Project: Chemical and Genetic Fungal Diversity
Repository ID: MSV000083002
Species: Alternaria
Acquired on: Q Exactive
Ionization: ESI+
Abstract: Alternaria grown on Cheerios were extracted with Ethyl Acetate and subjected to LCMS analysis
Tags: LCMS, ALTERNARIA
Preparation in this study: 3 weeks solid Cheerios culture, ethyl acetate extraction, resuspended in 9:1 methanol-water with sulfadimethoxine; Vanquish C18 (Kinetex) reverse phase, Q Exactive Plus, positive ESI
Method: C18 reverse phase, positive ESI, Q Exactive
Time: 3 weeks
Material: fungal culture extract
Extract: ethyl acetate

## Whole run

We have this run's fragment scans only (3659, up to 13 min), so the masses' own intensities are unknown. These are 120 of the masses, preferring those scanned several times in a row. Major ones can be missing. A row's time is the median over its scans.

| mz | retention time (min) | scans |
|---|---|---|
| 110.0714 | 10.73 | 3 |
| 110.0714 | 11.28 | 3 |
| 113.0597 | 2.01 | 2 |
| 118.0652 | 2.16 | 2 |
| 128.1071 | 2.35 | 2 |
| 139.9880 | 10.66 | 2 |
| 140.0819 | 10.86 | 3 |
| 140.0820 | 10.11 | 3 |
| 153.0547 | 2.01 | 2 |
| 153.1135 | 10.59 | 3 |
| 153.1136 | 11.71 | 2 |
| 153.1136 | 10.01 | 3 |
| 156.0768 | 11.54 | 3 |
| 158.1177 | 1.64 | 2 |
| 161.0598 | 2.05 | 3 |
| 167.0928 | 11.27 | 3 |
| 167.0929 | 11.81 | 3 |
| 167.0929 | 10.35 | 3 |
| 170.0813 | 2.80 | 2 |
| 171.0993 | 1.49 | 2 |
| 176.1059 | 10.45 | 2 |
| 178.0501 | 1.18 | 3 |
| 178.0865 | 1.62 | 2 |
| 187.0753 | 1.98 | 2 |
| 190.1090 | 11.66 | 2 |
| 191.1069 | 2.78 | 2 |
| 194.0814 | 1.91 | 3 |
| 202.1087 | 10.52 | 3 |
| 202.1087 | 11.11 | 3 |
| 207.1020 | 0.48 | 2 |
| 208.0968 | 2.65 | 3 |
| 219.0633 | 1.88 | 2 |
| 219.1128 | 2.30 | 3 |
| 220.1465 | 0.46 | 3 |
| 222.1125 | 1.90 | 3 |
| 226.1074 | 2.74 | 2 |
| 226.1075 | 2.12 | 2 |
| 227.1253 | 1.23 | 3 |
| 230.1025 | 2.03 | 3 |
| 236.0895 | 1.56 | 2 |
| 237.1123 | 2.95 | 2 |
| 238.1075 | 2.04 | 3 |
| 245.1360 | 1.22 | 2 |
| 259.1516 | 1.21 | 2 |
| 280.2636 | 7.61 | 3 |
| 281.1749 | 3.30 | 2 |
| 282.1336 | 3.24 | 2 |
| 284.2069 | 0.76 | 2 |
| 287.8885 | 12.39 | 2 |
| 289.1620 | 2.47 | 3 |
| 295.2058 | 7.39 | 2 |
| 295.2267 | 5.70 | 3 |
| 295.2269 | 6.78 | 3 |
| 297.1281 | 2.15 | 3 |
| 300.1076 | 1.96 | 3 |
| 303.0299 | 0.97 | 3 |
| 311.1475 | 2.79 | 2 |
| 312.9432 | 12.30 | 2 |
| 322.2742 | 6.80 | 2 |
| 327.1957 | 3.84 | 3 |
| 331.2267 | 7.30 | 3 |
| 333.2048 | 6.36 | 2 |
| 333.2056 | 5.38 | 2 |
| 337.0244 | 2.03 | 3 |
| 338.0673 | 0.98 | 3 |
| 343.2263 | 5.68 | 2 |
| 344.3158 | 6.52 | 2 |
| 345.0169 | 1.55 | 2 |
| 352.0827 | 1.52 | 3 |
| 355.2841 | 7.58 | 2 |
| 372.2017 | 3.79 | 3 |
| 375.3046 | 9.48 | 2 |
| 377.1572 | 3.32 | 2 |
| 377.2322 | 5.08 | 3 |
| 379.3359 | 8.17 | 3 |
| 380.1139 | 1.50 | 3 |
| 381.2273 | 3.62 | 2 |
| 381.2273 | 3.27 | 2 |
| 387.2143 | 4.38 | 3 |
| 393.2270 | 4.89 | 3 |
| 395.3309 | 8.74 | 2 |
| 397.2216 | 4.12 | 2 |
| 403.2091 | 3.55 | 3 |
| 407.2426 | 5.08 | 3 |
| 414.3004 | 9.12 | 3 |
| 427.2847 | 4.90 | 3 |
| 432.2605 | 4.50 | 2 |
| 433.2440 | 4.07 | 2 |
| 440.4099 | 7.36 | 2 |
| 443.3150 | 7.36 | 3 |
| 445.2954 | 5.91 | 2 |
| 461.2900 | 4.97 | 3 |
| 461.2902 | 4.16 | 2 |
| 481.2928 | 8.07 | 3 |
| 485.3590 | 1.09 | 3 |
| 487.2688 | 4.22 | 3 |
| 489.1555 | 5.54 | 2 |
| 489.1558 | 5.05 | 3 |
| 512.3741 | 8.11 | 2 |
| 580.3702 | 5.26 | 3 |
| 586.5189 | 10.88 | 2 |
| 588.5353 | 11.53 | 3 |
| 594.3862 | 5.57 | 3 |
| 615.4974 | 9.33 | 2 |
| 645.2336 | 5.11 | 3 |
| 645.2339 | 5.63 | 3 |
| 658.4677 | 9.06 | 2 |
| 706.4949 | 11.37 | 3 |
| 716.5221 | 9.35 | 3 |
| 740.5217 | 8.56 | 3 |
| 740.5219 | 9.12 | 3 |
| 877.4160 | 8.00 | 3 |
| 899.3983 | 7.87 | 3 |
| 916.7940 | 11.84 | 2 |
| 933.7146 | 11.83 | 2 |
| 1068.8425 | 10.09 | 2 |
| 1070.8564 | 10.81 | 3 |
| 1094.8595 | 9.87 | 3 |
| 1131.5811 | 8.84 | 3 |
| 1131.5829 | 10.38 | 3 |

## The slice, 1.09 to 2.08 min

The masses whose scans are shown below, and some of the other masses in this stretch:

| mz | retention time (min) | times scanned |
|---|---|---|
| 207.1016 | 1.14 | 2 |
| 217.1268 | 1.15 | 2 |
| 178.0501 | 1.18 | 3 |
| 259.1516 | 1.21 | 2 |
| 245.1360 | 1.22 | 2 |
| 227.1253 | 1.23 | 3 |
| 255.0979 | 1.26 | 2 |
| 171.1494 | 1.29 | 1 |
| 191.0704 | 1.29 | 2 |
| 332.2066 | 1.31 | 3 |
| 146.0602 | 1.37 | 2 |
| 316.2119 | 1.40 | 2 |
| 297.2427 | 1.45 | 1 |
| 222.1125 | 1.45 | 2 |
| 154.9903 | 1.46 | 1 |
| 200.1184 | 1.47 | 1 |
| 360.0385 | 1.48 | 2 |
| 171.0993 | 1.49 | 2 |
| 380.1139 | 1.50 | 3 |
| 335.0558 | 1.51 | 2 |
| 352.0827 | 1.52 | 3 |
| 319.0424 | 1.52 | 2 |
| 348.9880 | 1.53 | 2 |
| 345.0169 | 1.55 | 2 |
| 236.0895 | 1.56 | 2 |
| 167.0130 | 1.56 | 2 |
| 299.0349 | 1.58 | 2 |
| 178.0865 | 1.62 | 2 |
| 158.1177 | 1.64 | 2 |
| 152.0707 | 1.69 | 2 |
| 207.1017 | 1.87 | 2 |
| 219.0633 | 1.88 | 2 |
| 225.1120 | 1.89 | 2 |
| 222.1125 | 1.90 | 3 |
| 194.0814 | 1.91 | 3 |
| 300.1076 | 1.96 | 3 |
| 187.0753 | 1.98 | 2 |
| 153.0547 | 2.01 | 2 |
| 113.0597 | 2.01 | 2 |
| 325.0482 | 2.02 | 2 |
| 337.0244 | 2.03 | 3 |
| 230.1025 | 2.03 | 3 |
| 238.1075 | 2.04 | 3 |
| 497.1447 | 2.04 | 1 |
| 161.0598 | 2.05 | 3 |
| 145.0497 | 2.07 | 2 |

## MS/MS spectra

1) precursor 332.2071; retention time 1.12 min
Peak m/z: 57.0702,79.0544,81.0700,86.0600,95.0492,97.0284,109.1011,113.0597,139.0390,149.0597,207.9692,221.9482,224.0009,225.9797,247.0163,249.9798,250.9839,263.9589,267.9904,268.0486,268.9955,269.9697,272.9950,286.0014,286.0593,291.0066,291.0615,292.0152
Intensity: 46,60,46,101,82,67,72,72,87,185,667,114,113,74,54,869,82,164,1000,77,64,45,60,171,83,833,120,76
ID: Tentative composition C16H30NO6+. A better scan would help confirm this. Much of the strong signal is not assigned to this ion.

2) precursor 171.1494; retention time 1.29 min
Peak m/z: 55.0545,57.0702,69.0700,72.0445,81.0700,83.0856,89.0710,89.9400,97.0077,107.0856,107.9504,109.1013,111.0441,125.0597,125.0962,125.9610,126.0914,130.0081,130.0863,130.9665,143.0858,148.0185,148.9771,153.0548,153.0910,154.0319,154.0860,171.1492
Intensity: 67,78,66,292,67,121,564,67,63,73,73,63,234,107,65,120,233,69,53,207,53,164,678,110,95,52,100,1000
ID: Tentative composition C9H19N2O+.

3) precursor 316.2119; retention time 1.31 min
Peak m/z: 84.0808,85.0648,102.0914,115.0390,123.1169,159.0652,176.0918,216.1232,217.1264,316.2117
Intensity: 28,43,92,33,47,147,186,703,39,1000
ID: [M+H]+ of C16H29NO5; best candidate, uncertain: COC(=O)CCC(=O)OCCN1C(C)(C)CC(O)CC1(C)C. Confidence 0.66.
Peak formulas, by exact mass:
  m/z 85.0648 C5H9O+
  m/z 102.0914 C5H12NO+
  m/z 115.0390 C5H7O3+
  m/z 123.1169 C9H15+ (C7H15NO5 lost)
  m/z 159.0652 C7H11O4+ (C9H19NO lost)
  m/z 176.0918 C7H14NO4+ (C9H16O lost)
  m/z 216.1232 C10H18NO4+ (C6H12O lost)
  m/z 316.2117 precursor
Chance of each structure for C16H29NO5 [M+H]+:
  COC(=O)CCC(=O)OCCN1C(C)(C)CC(O)CC1(C)C (66%)
  C=C(CC(=O)OC)OOCCN1C(C)(C)CC(O)CC1(C)C (6%)
  COC(=O)CCC(=O)OCCN1C(C)(C)CCC(O)C1(C)C (3%)
  none of these (25%)

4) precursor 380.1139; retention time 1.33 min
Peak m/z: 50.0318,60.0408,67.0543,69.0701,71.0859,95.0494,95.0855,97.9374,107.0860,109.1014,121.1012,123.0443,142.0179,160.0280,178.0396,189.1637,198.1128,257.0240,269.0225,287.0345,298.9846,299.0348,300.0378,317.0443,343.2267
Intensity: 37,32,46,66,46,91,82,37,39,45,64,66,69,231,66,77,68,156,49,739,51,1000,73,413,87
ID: Candidate ion formulas, none certain: C19H20ClN3NaO2+ 0.18. By mass alone: 123.0443 C7H7O2+, 121.1012 C9H13+, 95.0855 C7H11+, 95.0494 C6H7O+, 69.0701 C5H9+.

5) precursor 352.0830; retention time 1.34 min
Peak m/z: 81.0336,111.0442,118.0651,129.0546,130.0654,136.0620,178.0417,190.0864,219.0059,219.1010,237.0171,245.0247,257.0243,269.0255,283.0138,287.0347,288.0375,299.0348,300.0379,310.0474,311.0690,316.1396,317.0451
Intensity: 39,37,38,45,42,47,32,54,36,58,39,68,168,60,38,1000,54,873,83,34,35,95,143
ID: [M+NH4]+ of C13H16Cl2N2O4; best candidate, uncertain: CC(=O)Nc1ccc(C(O)C(CO)NC(=O)C(Cl)Cl)cc1. Confidence 0.65. Likely class: Benzene and substituted derivatives.
Peak formulas, by exact mass:
  m/z 129.0546 C6H9O3+
  m/z 130.0654 C9H8N+
  m/z 190.0864 C11H12NO2+
  m/z 245.0247 C10H11Cl2N2O+ (C3H9NO3 lost)
  m/z 257.0243 C11H11Cl2N2O+
  m/z 287.0347 C12H13Cl2N2O2+
  m/z 299.0348 C13H13Cl2N2O2+ (2 H2O + NH3 lost)
  m/z 317.0451 C13H15Cl2N2O3+ (H2O + NH3 lost)
Chance of each structure for C13H16Cl2N2O4 [M+NH4]+:
  CC(=O)Nc1ccc(C(O)C(CO)NC(=O)C(Cl)Cl)cc1 (65%)
  CC(=O)Nc1cccc(C(O)C(CO)NC(=O)C(Cl)Cl)c1 (in silico) (3%)
  none of these (32%)

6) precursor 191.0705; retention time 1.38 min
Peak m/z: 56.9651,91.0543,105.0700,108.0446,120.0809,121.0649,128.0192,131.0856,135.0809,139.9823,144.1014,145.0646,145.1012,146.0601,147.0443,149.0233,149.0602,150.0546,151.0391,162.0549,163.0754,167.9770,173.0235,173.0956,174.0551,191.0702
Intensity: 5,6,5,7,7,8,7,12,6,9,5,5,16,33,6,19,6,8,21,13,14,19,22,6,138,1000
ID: Likely calcium adduct ion: CaC5H15N2O3+. Confidence 0.56.

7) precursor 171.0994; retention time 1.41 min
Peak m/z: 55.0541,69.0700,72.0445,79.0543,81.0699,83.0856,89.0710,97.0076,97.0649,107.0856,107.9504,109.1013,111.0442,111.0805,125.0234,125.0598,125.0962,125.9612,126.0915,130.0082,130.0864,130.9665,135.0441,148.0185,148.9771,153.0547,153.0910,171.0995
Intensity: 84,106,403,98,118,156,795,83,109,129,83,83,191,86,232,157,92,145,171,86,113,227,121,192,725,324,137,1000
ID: By mass alone: 130.0864 C6H12NO2+, 126.0915 C7H12NO+, 125.0598 C7H9O2+, 111.0442 C6H7O2+, 97.0649 C6H9O+.

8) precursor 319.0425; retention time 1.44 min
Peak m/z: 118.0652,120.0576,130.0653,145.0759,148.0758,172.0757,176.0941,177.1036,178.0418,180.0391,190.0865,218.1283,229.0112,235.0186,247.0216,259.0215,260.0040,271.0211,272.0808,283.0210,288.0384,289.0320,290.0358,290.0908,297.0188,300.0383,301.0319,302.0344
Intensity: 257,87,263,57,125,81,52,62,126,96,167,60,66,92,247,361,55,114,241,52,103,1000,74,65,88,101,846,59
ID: Reads as metal adduct ion. Confidence 0.62.

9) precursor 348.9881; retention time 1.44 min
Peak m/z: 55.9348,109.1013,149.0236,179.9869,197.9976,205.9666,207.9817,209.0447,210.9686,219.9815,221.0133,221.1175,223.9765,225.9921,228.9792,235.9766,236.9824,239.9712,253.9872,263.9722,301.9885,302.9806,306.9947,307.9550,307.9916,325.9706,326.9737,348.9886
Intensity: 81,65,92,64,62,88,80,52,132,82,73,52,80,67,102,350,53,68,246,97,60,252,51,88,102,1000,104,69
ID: Reads as inorganic or metal-containing ion. Confidence 0.80.

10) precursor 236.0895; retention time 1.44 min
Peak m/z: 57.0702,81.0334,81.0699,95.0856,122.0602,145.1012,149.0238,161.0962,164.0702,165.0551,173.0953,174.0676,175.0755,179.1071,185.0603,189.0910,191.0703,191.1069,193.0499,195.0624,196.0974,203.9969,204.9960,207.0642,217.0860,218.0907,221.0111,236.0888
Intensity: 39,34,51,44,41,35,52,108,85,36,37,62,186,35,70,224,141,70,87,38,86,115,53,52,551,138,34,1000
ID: Ion formula C10H15NNaO4+; adduct and structure open. Another ion of the same compound would help confirm this.

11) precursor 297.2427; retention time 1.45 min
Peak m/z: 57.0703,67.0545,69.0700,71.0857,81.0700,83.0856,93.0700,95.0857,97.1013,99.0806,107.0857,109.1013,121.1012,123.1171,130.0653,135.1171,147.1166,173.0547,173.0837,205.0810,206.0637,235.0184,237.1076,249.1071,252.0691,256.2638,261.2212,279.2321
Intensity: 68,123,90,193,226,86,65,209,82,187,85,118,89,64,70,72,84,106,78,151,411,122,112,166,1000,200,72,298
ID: Ion formula C18H33O3+; adduct and structure open. Much of the strong signal is not assigned to this ion.

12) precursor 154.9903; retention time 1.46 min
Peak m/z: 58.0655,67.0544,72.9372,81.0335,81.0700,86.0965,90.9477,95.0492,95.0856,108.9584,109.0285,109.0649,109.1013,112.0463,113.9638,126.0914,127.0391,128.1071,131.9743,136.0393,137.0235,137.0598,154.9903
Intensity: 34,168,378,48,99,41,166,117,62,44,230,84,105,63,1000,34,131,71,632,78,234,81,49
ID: Likely iron adduct ion: FeC4H7N2O+. Confidence 0.93.

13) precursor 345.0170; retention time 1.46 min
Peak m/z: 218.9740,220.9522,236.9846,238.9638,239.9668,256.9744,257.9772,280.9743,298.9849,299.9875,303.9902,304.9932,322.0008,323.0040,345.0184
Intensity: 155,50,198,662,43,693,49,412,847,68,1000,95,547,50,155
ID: Reads as inorganic or metal-containing ion. Confidence 0.80.

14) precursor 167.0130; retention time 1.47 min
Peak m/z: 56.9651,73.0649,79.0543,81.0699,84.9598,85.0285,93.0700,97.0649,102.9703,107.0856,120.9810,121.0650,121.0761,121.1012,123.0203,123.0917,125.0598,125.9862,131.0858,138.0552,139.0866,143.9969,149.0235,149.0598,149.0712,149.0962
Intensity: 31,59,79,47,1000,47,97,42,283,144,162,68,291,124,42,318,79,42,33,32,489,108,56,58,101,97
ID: Likely calcium adduct ion: CaC5H7N2O2+. A better scan would help confirm this. Confidence 0.87.

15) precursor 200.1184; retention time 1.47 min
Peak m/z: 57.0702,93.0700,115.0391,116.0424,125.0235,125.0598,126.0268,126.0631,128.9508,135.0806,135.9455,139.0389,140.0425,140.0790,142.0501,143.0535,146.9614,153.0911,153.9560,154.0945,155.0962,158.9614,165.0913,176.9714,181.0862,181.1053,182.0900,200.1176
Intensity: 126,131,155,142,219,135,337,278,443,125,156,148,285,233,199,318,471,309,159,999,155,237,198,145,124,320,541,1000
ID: By mass alone: 135.0806 C9H11O+, 93.0700 C7H9+, 57.0702 C4H9+.

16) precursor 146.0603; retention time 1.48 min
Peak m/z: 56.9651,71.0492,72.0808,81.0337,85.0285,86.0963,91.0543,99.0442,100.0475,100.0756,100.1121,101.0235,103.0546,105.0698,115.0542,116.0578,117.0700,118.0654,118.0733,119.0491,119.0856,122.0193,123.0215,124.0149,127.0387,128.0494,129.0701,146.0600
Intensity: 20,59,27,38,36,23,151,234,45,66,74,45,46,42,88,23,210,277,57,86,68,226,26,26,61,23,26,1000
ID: Ion formula C9H8NO+; adduct and structure open.

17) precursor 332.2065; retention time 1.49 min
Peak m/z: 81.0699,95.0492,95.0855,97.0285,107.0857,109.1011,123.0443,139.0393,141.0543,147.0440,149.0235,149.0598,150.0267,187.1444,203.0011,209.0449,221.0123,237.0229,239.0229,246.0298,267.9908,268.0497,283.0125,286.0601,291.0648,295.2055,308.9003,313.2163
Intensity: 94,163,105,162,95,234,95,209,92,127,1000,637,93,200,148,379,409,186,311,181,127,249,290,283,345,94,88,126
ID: Tentative composition C16H30NO6+. A better scan would help confirm this.

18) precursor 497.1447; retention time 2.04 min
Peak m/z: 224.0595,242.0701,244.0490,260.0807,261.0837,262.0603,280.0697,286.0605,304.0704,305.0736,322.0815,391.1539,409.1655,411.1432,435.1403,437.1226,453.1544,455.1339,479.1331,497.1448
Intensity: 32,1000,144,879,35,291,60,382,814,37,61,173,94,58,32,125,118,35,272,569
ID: Mass differences fit H2O to 479.1331, CO2 to 453.1544, C2H4O2 to 437.1226.

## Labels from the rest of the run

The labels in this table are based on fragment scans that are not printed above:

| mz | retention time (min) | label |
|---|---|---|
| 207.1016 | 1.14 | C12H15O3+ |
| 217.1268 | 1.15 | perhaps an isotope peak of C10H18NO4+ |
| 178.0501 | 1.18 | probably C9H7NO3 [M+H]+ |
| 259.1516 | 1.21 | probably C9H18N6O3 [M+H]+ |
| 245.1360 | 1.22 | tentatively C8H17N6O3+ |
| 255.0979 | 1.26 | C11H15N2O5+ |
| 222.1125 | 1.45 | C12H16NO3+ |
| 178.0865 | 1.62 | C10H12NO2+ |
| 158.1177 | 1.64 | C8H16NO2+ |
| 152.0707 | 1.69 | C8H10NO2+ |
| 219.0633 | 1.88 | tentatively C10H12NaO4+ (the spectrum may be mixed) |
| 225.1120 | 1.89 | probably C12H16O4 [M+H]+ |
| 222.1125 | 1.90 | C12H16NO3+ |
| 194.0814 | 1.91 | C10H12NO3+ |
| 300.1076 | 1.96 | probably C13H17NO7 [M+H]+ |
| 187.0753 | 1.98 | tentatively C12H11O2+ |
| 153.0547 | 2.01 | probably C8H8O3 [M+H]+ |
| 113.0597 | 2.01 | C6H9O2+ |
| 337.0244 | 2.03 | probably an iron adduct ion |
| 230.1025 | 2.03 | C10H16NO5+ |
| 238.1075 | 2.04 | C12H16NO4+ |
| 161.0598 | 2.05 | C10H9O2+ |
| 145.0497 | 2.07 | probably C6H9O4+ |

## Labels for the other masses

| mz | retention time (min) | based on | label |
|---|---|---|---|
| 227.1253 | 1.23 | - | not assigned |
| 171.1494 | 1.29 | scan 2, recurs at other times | tentatively C9H19N2O+ (perhaps background, or a peak's tail) |
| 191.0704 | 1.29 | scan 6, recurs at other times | probably a calcium adduct ion (perhaps background, or a peak's tail) |
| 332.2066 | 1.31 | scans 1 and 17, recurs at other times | tentatively C16H30NO6+ (the spectrum may be mixed) (perhaps background, or a peak's tail) |
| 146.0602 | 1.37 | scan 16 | probably C9H8NO+ |
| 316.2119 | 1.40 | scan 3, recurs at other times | tentatively COC(=O)CCC(=O)OCCN1C(C)(C)CC(O)CC1(C)C, C16H29NO5 [M+H]+, usually a lab contaminant (perhaps background, or a peak's tail) |
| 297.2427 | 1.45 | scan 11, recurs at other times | probably C18H33O3+ (the spectrum may be mixed) (perhaps background, or a peak's tail) |
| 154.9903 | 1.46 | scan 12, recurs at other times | probably an iron adduct ion (perhaps background, or a peak's tail) |
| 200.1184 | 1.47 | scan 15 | not assigned |
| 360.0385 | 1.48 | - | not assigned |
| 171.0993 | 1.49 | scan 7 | not assigned |
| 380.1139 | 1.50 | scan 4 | not assigned |
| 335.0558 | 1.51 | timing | probably [M+H]+ of the molecule that gives 352.0827 (tentatively CC(=O)Nc1ccc(C(O)C(CO)NC(=O)C(Cl)Cl)cc1) |
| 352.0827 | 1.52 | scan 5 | tentatively CC(=O)Nc1ccc(C(O)C(CO)NC(=O)C(Cl)Cl)cc1, C13H16Cl2N2O4 [M+NH4]+ |
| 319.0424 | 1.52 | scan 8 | probably a metal adduct ion |
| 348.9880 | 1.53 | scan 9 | probably an inorganic or metal-containing ion |
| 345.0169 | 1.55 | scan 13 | probably an inorganic or metal-containing ion |
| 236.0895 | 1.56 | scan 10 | probably C10H15NNaO4+ |
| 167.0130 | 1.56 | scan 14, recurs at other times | probably a calcium adduct ion (perhaps background, or a peak's tail) |
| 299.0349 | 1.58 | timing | probably [M+H-2H2O]+ of the molecule that gives 352.0827 (tentatively CC(=O)Nc1ccc(C(O)C(CO)NC(=O)C(Cl)Cl)cc1) |
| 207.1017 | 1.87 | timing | probably [M+H-H2O]+ of the molecule that gives 225.1120 (C12H16O4) |
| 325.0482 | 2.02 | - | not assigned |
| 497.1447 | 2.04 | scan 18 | not assigned |

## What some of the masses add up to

- At 1.52 min, 3 masses probably come from one molecule, tentatively CC(=O)Nc1ccc(C(O)C(CO)NC(=O)C(Cl)Cl)cc1 (C13H16Cl2N2O4): 352.0827 [M+NH4]+, 335.0558 [M+H]+ and 299.0349 [M+H-2H2O]+.
- At 1.89 min, 2 masses probably come from one molecule, C12H16O4: 225.1120 [M+H]+ and 207.1017 [M+H-H2O]+.